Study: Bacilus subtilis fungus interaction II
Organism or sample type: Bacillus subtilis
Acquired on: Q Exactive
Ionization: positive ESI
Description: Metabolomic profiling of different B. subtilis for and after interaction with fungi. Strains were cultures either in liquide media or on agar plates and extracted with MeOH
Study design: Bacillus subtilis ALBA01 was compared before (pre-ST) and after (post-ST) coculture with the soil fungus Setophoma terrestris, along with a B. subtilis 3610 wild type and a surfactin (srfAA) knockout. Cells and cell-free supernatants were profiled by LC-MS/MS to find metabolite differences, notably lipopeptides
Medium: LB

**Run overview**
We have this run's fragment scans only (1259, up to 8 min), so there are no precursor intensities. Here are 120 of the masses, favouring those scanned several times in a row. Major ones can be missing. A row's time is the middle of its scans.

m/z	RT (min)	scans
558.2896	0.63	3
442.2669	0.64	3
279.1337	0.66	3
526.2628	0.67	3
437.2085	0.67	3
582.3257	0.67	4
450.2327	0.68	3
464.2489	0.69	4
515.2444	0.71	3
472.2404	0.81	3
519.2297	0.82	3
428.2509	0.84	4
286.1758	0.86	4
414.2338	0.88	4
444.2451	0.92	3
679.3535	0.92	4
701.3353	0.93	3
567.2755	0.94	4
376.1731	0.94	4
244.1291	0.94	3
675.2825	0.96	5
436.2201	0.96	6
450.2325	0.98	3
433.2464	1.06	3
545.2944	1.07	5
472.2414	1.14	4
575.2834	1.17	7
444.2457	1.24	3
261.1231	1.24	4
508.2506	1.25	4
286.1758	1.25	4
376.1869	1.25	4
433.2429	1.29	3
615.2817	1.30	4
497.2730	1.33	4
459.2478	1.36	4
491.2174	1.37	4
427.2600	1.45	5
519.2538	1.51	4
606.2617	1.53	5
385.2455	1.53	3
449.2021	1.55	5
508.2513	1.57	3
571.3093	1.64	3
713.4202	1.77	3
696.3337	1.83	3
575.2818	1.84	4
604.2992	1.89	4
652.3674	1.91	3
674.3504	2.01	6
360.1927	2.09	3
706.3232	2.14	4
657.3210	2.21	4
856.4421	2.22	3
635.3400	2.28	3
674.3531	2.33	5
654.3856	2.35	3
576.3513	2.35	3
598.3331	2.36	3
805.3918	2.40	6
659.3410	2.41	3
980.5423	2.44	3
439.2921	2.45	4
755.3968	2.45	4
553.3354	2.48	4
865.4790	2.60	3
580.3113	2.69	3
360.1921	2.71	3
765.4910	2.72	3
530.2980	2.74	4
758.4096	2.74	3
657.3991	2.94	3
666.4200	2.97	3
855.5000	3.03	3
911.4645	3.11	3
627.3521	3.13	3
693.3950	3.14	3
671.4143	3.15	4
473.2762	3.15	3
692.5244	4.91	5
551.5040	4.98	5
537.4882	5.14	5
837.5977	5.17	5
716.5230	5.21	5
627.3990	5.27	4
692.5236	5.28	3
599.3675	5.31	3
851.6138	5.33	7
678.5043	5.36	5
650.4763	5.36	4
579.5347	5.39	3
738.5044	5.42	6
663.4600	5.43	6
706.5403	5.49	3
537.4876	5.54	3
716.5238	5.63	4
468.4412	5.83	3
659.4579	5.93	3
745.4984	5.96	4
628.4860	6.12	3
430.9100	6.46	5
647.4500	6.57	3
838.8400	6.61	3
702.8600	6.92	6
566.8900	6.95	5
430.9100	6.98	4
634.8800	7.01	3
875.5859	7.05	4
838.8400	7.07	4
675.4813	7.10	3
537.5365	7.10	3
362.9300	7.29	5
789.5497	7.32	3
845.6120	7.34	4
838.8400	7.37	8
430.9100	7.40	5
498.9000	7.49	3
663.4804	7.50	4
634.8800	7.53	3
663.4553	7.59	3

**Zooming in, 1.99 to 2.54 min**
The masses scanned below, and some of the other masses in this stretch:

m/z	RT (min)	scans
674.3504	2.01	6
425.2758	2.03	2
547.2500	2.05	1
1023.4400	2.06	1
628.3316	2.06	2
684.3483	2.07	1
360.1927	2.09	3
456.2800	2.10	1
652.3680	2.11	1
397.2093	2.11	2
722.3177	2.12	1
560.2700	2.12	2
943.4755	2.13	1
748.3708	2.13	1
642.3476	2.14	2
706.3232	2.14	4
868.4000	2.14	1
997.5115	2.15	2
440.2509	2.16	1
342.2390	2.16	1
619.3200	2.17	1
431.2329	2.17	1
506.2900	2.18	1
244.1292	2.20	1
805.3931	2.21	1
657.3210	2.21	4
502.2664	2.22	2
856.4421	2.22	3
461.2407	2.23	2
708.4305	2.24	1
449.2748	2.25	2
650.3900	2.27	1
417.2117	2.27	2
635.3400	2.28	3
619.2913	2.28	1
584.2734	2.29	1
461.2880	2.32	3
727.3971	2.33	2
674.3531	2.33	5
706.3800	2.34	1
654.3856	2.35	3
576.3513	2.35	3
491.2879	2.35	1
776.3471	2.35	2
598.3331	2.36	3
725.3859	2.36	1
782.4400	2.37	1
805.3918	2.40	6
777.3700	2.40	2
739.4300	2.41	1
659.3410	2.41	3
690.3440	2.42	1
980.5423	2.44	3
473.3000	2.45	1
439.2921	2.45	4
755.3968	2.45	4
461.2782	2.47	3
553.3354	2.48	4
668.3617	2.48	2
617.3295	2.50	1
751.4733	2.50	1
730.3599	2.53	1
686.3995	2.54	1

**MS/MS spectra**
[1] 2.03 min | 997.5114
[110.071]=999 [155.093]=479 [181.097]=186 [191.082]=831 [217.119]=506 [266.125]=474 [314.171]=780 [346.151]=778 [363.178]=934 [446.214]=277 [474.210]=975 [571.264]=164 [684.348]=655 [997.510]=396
Best ion formula, uncertain: C46H69N12O13+.
Fragment ions: 110.071 = C5H8N3+ | 155.093 = C6H11N4O+ | 181.097 = C9H13N2O2+ | 191.082 = C10H11N2O2+ | 997.510 = C46H69N12O13+ (precursor)

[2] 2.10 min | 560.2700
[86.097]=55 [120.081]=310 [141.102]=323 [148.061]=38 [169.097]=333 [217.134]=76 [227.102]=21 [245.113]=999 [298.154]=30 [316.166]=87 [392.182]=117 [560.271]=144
[M+H]+ of C27H37N5O8; probably CC(N)C(=O)N1CCCC1C(=O)NC(Cc1ccccc1)C(=O)N1CCCC1C(=O)NC(CCC(=O)O)C(=O)O or a near isomer. Likely class: Polypeptides.
Fragment ions: 86.097 = C5H12N+ | 120.081 = C8H10N+ | 141.102 = C7H13N2O+ | 169.097 = C8H13N2O2+ | 217.134 = C13H17N2O+ | 245.113 = C10H17N2O5+ | 316.166 = C17H22N3O3+ | 392.182 = C19H26N3O6+ | 560.271 = C27H38N5O8+ (precursor)

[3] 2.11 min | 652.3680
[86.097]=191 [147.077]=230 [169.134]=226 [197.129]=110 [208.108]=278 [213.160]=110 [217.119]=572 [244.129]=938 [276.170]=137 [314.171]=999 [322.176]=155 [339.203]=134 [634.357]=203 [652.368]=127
C30H50N7O9+; most likely C30H49N7O9 as [M+H]+. No structure assigned.
Fragment ions: 86.097 = C5H12N+ | 147.077 = C5H11N2O3+ | 169.134 = C9H17N2O+ | 197.129 = C10H17N2O2+ | 208.108 = C10H14N3O2+ | 213.160 = C11H21N2O2+ | 276.170 = C15H22N3O2+ | 634.357 = C30H48N7O8+ (loss of H2O) | 652.368 = C30H50N7O9+ (precursor)

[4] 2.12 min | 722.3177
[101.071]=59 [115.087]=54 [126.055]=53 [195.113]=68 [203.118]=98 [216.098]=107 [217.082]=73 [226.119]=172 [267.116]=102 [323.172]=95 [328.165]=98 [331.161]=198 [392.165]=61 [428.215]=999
Best ion formula, uncertain: C32H48N7O10S+.
Fragment ions: 101.071 = C4H9N2O+ | 115.087 = C5H11N2O+ | 126.055 = C6H8NO2+ | 195.113 = C10H15N2O2+ | 203.118 = C12H15N2O+ | 226.119 = C10H16N3O3+
Possible structures for C32H47N7O10S [M+H]+ (probability): CS(=O)CCC(N)C(=O)NC(Cc1ccccc1)C(=O)N1CCCC1C(=O)N1CCCC1C(=O)NC(CCC(N)=O)C(=O)NC(CO)C(=O)O (in silico) (0.10) | none of these (0.90)

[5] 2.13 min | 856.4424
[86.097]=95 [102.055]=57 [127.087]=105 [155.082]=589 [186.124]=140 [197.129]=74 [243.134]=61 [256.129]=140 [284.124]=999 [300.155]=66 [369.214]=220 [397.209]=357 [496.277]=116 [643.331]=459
C37H62N9O14+; most likely C37H61N9O14 as [M+H]+. No structure assigned. Likely class: Carboxylic acids and derivatives.
Fragment ions: 86.097 = C5H12N+ | 102.055 = C4H8NO2+ | 127.087 = C6H11N2O+ | 155.082 = C7H11N2O2+ | 186.124 = C8H16N3O2+ | 197.129 = C10H17N2O2+

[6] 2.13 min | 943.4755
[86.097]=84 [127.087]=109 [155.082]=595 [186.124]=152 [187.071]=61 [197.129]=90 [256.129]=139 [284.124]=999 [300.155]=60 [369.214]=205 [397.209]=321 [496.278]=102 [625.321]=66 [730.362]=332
Best ion formula, uncertain: C40H67N10O16+.
Fragment ions: 86.097 = C5H12N+ | 127.087 = C6H11N2O+ | 155.082 = C7H11N2O2+ | 186.124 = C8H16N3O2+ | 197.129 = C10H17N2O2+

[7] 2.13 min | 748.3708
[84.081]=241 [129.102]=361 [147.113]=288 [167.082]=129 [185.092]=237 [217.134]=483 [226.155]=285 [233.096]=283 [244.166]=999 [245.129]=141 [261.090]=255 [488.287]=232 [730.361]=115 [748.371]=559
[M+H]+ of C35H53N7O9S; probably CSCCC(NC(=O)C(N)CCC(=O)O)C(=O)N1CCCC1C(=O)NC(Cc1ccccc1)C(=O)N1CCCC1C(=O)NC(CCCCN)C(=O)O or a near isomer. Likely class: Polypeptides.
Fragment ions: 84.081 = C5H10N+ | 129.102 = C6H13N2O+ | 147.113 = C6H15N2O2+ | 167.082 = C8H11N2O2+ | 185.092 = C8H13N2O3+ | 217.134 = C13H17N2O+ | 226.155 = C11H20N3O2+ | 244.166 = C11H22N3O3+ | 245.129 = C14H17N2O2+ | 730.361 = C35H52N7O8S+ (loss of H2O) | 748.371 = C35H54N7O9S+ (precursor)

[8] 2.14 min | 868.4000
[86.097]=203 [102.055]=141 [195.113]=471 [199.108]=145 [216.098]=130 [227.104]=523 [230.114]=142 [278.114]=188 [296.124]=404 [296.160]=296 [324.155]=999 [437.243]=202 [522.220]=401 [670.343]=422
C37H58N9O15+; most likely C37H57N9O15 as [M+H]+. No structure assigned.
Fragment ions: 86.097 = C5H12N+ | 102.055 = C4H8NO2+ | 195.113 = C10H15N2O2+ | 199.108 = C9H15N2O3+

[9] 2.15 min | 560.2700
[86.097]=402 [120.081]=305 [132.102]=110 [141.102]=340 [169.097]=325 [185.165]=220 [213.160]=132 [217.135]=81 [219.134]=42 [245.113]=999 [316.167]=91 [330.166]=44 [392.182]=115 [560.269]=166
[M+H]+ of C27H37N5O8; probably CC(N)C(=O)N1CCCC1C(=O)NC(Cc1ccccc1)C(=O)N1CCCC1C(=O)NC(CCC(=O)O)C(=O)O or a near isomer.
Fragment ions: 86.097 = C5H12N+ | 120.081 = C8H10N+ | 132.102 = C6H14NO2+ | 141.102 = C7H13N2O+ | 169.097 = C8H13N2O2+ | 185.165 = C10H21N2O+ | 213.160 = C11H21N2O2+ | 217.135 = C13H17N2O+ | 219.134 = C9H19N2O4+ | 245.113 = C10H17N2O5+ | 316.167 = C17H22N3O3+ | 330.166 = C14H24N3O6+ | 560.269 = C27H38N5O8+ (precursor)

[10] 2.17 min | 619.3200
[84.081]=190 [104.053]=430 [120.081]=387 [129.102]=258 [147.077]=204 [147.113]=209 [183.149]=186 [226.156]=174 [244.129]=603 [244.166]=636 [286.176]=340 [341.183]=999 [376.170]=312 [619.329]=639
Fragments with one fitting formula: 84.081 C5H10N+. Possible markers: 84.081 (lysine or pipecolate immonium).

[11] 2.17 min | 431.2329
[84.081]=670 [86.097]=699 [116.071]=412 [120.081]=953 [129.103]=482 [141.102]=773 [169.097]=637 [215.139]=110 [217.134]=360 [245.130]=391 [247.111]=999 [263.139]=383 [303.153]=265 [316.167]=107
Best ion formula, uncertain: C22H31N4O5+. This scan alone may not settle the call.
Fragment ions: 84.081 = C5H10N+ | 86.097 = C5H12N+ | 116.071 = C5H10NO2+ | 120.081 = C8H10N+ | 129.103 = C6H13N2O+ | 141.102 = C7H13N2O+ | 169.097 = C8H13N2O2+ | 215.139 = C10H19N2O3+ | 217.134 = C13H17N2O+ | 245.130 = C14H17N2O2+ | 263.139 = C14H19N2O3+ | 316.167 = C17H22N3O3+
Possible structures for C22H30N4O5 [M+H]+ (probability): CC(N)C(=O)N1CCCC1C(=O)NC(Cc1ccccc1)C(=O)N1CCCC1C(=O)O (in silico) (0.14) | none of these (0.86)

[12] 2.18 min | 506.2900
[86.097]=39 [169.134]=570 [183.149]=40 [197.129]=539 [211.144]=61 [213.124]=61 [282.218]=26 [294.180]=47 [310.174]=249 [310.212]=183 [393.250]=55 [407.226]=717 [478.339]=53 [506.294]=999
Best ion formula, uncertain: C23H41N5NaO6+. Another ion of the same compound would help confirm this.
Fragment ions: 86.097 = C5H12N+ | 169.134 = C9H17N2O+ | 183.149 = C10H19N2O+ | 506.294 = C23H41N5NaO6+ (precursor)

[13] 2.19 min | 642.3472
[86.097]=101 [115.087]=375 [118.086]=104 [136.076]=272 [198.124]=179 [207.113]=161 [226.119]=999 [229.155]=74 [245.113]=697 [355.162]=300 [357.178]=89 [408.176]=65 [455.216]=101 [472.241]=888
C28H48N7O10+; most likely C28H47N7O10 as [M+H]+. No structure assigned. Likely class: Polypeptides. This scan alone may not settle the call.
Fragment ions: 86.097 = C5H12N+ | 115.087 = C5H11N2O+ | 118.086 = C5H12NO2+ | 136.076 = C8H10NO+ | 198.124 = C9H16N3O2+ | 207.113 = C11H15N2O2+ | 226.119 = C10H16N3O3+ | 229.155 = C11H21N2O3+

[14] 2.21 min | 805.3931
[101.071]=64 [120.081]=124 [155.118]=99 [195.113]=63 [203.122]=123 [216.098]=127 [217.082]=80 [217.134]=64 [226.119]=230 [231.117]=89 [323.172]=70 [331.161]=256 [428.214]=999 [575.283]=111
C37H57N8O10S+; most likely C37H56N8O10S as [M+H]+. No structure assigned. This scan alone may not settle the call.
Fragment ions: 101.071 = C4H9N2O+ | 120.081 = C8H10N+ | 155.118 = C8H15N2O+ | 203.122 = C9H19N2OS+ | 217.134 = C13H17N2O+ | 226.119 = C10H16N3O3+

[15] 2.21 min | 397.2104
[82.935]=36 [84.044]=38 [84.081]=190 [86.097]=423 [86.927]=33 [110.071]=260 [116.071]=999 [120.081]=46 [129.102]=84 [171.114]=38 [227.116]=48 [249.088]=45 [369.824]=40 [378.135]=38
C18H29N4O6+; most likely C18H28N4O6 as [M+H]+. No structure assigned. This scan alone may not settle the call.
Fragment ions: 84.081 = C5H10N+ | 86.097 = C5H12N+ | 110.071 = C5H8N3+ | 116.071 = C5H10NO2+ | 120.081 = C8H10N+ | 129.102 = C6H13N2O+ | 249.088 = C12H13N2O4+
Possible structures for C18H28N4O6 [M+H]+ (probability): CCC(C)C(NC(=O)C1CCCN1C(=O)CNC(=O)C1CCC(=O)N1)C(=O)O (in silico) (0.15) | CC(C)CC(NC(=O)C1CCCN1C(=O)CNC(=O)C1CCC(=O)N1)C(=O)O (in silico) (0.04) | none of these (0.81)

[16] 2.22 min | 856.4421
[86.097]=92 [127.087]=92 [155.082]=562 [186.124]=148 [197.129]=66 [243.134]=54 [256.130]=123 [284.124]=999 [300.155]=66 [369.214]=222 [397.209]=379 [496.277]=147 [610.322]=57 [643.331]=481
C37H62N9O14+; most likely C37H61N9O14 as [M+H]+. No structure assigned. Likely class: Carboxylic acids and derivatives.
Fragment ions: 86.097 = C5H12N+ | 127.087 = C6H11N2O+ | 155.082 = C7H11N2O2+ | 186.124 = C8H16N3O2+ | 197.129 = C10H17N2O2+

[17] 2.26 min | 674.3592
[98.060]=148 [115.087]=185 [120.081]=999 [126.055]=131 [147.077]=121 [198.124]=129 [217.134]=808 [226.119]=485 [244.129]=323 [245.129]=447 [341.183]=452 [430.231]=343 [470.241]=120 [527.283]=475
Fragments with one fitting formula: 120.081 C8H10N+, 115.087 C5H11N2O+. Possible markers: 120.081 (phenylalanine immonium).

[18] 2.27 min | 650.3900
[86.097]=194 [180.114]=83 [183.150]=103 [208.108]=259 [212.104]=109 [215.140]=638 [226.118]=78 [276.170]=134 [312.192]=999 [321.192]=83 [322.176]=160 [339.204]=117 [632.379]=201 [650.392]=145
Precursor loses H2O to 632.379. Fragments with one fitting formula: 86.097 C5H12N+. Possible markers: 86.097 (leucine or isoleucine immonium).

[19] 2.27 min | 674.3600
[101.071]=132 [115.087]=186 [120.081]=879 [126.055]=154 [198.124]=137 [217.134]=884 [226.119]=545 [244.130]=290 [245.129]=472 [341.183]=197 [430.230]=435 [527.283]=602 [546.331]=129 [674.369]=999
Fragments with one fitting formula: 120.081 C8H10N+, 115.087 C5H11N2O+, 101.071 C4H9N2O+. Possible markers: 120.081 (phenylalanine immonium).

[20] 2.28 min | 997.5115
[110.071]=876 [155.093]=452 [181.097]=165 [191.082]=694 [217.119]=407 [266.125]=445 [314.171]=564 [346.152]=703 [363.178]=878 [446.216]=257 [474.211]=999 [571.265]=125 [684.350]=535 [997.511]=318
Best ion formula, uncertain: C46H69N12O13+.
Fragment ions: 110.071 = C5H8N3+ | 155.093 = C6H11N4O+ | 181.097 = C9H13N2O2+ | 191.082 = C10H11N2O2+ | 997.511 = C46H69N12O13+ (precursor)

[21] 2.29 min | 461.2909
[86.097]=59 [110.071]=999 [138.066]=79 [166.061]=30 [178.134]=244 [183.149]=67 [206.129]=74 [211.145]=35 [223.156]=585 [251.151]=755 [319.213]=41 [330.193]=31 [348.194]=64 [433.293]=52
Ranked ion formulas (unconfirmed): C28H37N4O2+ 0.08. Fragments with one fitting formula: 86.097 C5H12N+.

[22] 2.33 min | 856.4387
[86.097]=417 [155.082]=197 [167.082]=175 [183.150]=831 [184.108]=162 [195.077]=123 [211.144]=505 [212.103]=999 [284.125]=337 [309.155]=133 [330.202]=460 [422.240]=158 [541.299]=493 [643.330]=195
Best ion formula, uncertain: C37H62N9O14+.
Fragment ions: 86.097 = C5H12N+ | 155.082 = C7H11N2O2+ | 167.082 = C8H11N2O2+ | 183.150 = C10H19N2O+ | 184.108 = C8H14N3O2+ | 195.077 = C9H11N2O3+ | 211.144 = C11H19N2O2+ | 212.103 = C9H14N3O3+

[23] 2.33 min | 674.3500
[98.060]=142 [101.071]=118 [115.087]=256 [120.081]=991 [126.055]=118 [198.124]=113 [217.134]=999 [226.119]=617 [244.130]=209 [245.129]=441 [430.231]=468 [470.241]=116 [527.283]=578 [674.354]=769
[M+H]+ of C32H47N7O9; probably CC(C)C(NC(=O)C(CO)NC(=O)C(CCC(N)=O)NC(=O)C1CCCN1C(=O)C1CCCN1C(=O)C(N)Cc1ccccc1)C(=O)O or a near isomer. Likely class: Polypeptides.
Fragment ions: 98.060 = C5H8NO+ | 101.071 = C4H9N2O+ | 115.087 = C5H11N2O+ | 120.081 = C8H10N+ | 126.055 = C6H8NO2+ | 198.124 = C9H16N3O2+ | 217.134 = C13H17N2O+ | 226.119 = C10H16N3O3+ | 245.129 = C14H17N2O2+ | 674.354 = C32H48N7O9+ (precursor)

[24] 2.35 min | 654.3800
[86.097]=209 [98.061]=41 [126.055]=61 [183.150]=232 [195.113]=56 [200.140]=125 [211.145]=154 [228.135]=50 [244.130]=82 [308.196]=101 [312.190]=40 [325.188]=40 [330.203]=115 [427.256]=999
Tentatively CCC(C)C(NC(=O)C(N)CC(N)=O)C(=O)N1CCCC1C(=O)N1CCCC1C(=O)NC(CC(C)C)C(=O)NC(C(=O)O)C(C)O or a related isomer (C30H51N7O9, [M+H]+). Likely class: Polypeptides.
Fragment ions: 86.097 = C5H12N+ | 98.061 = C5H8NO+ | 126.055 = C6H8NO2+ | 183.150 = C10H19N2O+ | 195.113 = C10H15N2O2+ | 200.140 = C9H18N3O2+ | 211.145 = C11H19N2O2+ | 228.135 = C10H18N3O3+ | 308.196 = C16H26N3O3+

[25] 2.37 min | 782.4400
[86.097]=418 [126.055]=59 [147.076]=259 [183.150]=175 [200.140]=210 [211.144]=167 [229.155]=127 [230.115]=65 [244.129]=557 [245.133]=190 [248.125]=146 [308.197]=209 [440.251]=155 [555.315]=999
Tentatively CCC(C)C(NC(=O)C(N)CC(N)=O)C(=O)N1CCCC1C(=O)N1CCCC1C(=O)NC(CC(C)C)C(=O)NC(C(=O)NC(CCC(N)=O)C(=O)O)C(C)O or a related isomer (C35H59N9O11, [M+H]+). Likely class: Polypeptides.
Fragment ions: 86.097 = C5H12N+ | 126.055 = C6H8NO2+ | 147.076 = C5H11N2O3+ | 183.150 = C10H19N2O+ | 200.140 = C9H18N3O2+ | 211.144 = C11H19N2O2+ | 229.155 = C11H21N2O3+
Possible structures for C35H59N9O11 [M+H]+ (probability): CCC(C)C(NC(=O)C(N)CC(N)=O)C(=O)N1CCCC1C(=O)N1CCCC1C(=O)NC(CC(C)C)C(=O)NC(C(=O)NC(CCC(N)=O)C(=O)O)C(C)O (0.43) | none of these (0.57)

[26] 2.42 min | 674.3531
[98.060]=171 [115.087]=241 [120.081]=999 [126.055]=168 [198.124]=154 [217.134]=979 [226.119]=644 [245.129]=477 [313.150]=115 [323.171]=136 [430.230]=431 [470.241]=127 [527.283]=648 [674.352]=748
[M+H]+ of C32H47N7O9; probably CC(C)C(NC(=O)C(CO)NC(=O)C(CCC(N)=O)NC(=O)C1CCCN1C(=O)C1CCCN1C(=O)C(N)Cc1ccccc1)C(=O)O or a near isomer. Likely class: Polypeptides.
Fragment ions: 98.060 = C5H8NO+ | 115.087 = C5H11N2O+ | 120.081 = C8H10N+ | 126.055 = C6H8NO2+ | 198.124 = C9H16N3O2+ | 217.134 = C13H17N2O+ | 226.119 = C10H16N3O3+ | 245.129 = C14H17N2O2+ | 674.352 = C32H48N7O9+ (precursor)

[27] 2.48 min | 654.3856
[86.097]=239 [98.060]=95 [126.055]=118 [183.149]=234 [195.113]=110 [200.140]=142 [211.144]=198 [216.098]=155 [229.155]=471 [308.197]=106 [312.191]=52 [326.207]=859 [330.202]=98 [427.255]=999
C30H52N7O9+; most likely C30H51N7O9 as [M+H]+. No structure assigned. This scan alone may not settle the call.
Fragment ions: 86.097 = C5H12N+ | 98.060 = C5H8NO+ | 126.055 = C6H8NO2+ | 183.149 = C10H19N2O+ | 195.113 = C10H15N2O2+ | 200.140 = C9H18N3O2+ | 211.144 = C11H19N2O2+ | 229.155 = C11H21N2O3+ | 308.197 = C16H26N3O3+
Possible structures for C30H51N7O9 [M+H]+ (probability): CCC(C)C(NC(=O)C(N)CC(N)=O)C(=O)N1CCCC1C(=O)N1CCCC1C(=O)NC(CC(C)C)C(=O)NC(C(=O)O)C(C)O (0.12) | CC(C)CC(NC(=O)C1CCCN1C(=O)C1CCCN1C(=O)C(CC(C)C)NC(=O)C(N)CC(N)=O)C(=O)NC(C(=O)O)C(C)O (0.05) | none of these (0.83)

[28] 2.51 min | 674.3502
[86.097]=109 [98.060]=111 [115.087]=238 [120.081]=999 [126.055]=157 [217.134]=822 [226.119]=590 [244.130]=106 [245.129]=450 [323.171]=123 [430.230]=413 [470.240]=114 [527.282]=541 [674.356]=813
[M+H]+ of C32H47N7O9; probably CC(C)C(NC(=O)C(CO)NC(=O)C(CCC(N)=O)NC(=O)C1CCCN1C(=O)C1CCCN1C(=O)C(N)Cc1ccccc1)C(=O)O or a near isomer. Likely class: Polypeptides.
Fragment ions: 86.097 = C5H12N+ | 98.060 = C5H8NO+ | 115.087 = C5H11N2O+ | 120.081 = C8H10N+ | 126.055 = C6H8NO2+ | 217.134 = C13H17N2O+ | 226.119 = C10H16N3O3+ | 245.129 = C14H17N2O2+ | 674.356 = C32H48N7O9+ (precursor)

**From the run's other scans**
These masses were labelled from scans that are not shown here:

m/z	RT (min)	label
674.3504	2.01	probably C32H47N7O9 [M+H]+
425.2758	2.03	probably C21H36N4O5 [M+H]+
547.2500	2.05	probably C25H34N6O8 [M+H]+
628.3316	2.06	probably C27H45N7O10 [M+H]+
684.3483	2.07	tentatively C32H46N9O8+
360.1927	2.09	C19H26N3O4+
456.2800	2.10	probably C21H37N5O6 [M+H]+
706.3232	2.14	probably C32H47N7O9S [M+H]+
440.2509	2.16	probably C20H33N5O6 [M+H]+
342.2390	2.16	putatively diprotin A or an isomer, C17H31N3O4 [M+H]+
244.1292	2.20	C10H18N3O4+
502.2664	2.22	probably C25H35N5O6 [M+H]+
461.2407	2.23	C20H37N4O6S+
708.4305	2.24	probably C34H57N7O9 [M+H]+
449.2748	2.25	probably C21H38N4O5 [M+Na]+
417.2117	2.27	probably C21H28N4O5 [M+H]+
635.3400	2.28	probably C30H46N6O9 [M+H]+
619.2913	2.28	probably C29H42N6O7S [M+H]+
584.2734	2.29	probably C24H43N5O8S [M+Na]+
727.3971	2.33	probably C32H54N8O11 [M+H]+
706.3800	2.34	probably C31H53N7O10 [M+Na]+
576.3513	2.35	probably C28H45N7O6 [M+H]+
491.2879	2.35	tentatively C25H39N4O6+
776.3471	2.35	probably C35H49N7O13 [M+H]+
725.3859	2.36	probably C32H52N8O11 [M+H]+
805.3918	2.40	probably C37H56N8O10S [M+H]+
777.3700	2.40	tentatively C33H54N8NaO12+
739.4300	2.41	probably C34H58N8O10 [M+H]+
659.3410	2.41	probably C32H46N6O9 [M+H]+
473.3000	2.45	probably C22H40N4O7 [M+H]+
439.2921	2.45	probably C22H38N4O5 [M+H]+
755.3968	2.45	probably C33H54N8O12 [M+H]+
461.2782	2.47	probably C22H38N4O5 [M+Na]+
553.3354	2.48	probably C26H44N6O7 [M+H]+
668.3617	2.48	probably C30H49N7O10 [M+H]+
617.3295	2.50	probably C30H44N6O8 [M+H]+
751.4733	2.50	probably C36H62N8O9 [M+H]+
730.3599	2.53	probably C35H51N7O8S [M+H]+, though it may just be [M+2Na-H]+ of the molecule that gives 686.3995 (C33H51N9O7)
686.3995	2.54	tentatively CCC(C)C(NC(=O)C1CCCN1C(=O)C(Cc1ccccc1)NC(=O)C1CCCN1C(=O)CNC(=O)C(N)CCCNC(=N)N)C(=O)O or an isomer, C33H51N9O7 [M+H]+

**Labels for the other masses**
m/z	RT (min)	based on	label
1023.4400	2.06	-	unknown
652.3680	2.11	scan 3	probably C30H49N7O9 [M+H]+
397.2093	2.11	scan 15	probably C18H28N4O6 [M+H]+
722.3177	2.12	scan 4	tentatively C32H48N7O10S+
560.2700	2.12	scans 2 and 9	likely CC(N)C(=O)N1CCCC1C(=O)NC(Cc1ccccc1)C(=O)N1CCCC1C(=O)NC(CCC(=O)O)C(=O)O or an isomer, C27H37N5O8 [M+H]+
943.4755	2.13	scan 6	tentatively C40H67N10O16+
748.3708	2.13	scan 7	likely CSCCC(NC(=O)C(N)CCC(=O)O)C(=O)N1CCCC1C(=O)NC(Cc1ccccc1)C(=O)N1CCCC1C(=O)NC(CCCCN)C(=O)O or an isomer, C35H53N7O9S [M+H]+
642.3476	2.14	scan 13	probably C28H47N7O10 [M+H]+
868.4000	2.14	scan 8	probably C37H57N9O15 [M+H]+
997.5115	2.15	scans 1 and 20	tentatively C46H69N12O13+
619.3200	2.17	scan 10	unknown
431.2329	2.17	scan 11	tentatively C22H31N4O5+
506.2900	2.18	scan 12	tentatively C23H41N5NaO6+
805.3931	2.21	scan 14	probably C37H56N8O10S [M+H]+
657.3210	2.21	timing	probably [M+Na]+ of the molecule that gives 635.3400 (C30H46N6O9)
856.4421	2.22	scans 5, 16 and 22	probably C37H61N9O14 [M+H]+
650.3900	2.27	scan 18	unknown
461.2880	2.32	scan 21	unknown
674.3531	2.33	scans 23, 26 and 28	likely CC(C)C(NC(=O)C(CO)NC(=O)C(CCC(N)=O)NC(=O)C1CCCN1C(=O)C1CCCN1C(=O)C(N)Cc1ccccc1)C(=O)O or an isomer, C32H47N7O9 [M+H]+
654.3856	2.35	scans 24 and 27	tentatively CCC(C)C(NC(=O)C(N)CC(N)=O)C(=O)N1CCCC1C(=O)N1CCCC1C(=O)NC(CC(C)C)C(=O)NC(C(=O)O)C(C)O or an isomer, C30H51N7O9 [M+H]+
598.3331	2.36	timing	probably [M+Na]+ of the molecule that gives 576.3513 (C28H45N7O6)
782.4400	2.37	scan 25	tentatively CCC(C)C(NC(=O)C(N)CC(N)=O)C(=O)N1CCCC1C(=O)N1CCCC1C(=O)NC(CC(C)C)C(=O)NC(C(=O)NC(CCC(N)=O)C(=O)O)C(C)O or an isomer, C35H59N9O11 [M+H]+
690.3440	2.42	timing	probably [M+Na]+ of the molecule that gives 668.3617 (C30H49N7O10)
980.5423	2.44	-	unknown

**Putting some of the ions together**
- At 2.28 min, 2 masses probably come from one molecule, C30H46N6O9: 635.3400 [M+H]+ and 657.3210 [M+Na]+.
- At 2.35 min, 2 masses probably come from one molecule, C28H45N7O6: 576.3513 [M+H]+ and 598.3331 [M+Na]+.
- At 2.48 min, 2 masses probably come from one molecule, C30H49N7O10: 668.3617 [M+H]+ and 690.3440 [M+Na]+.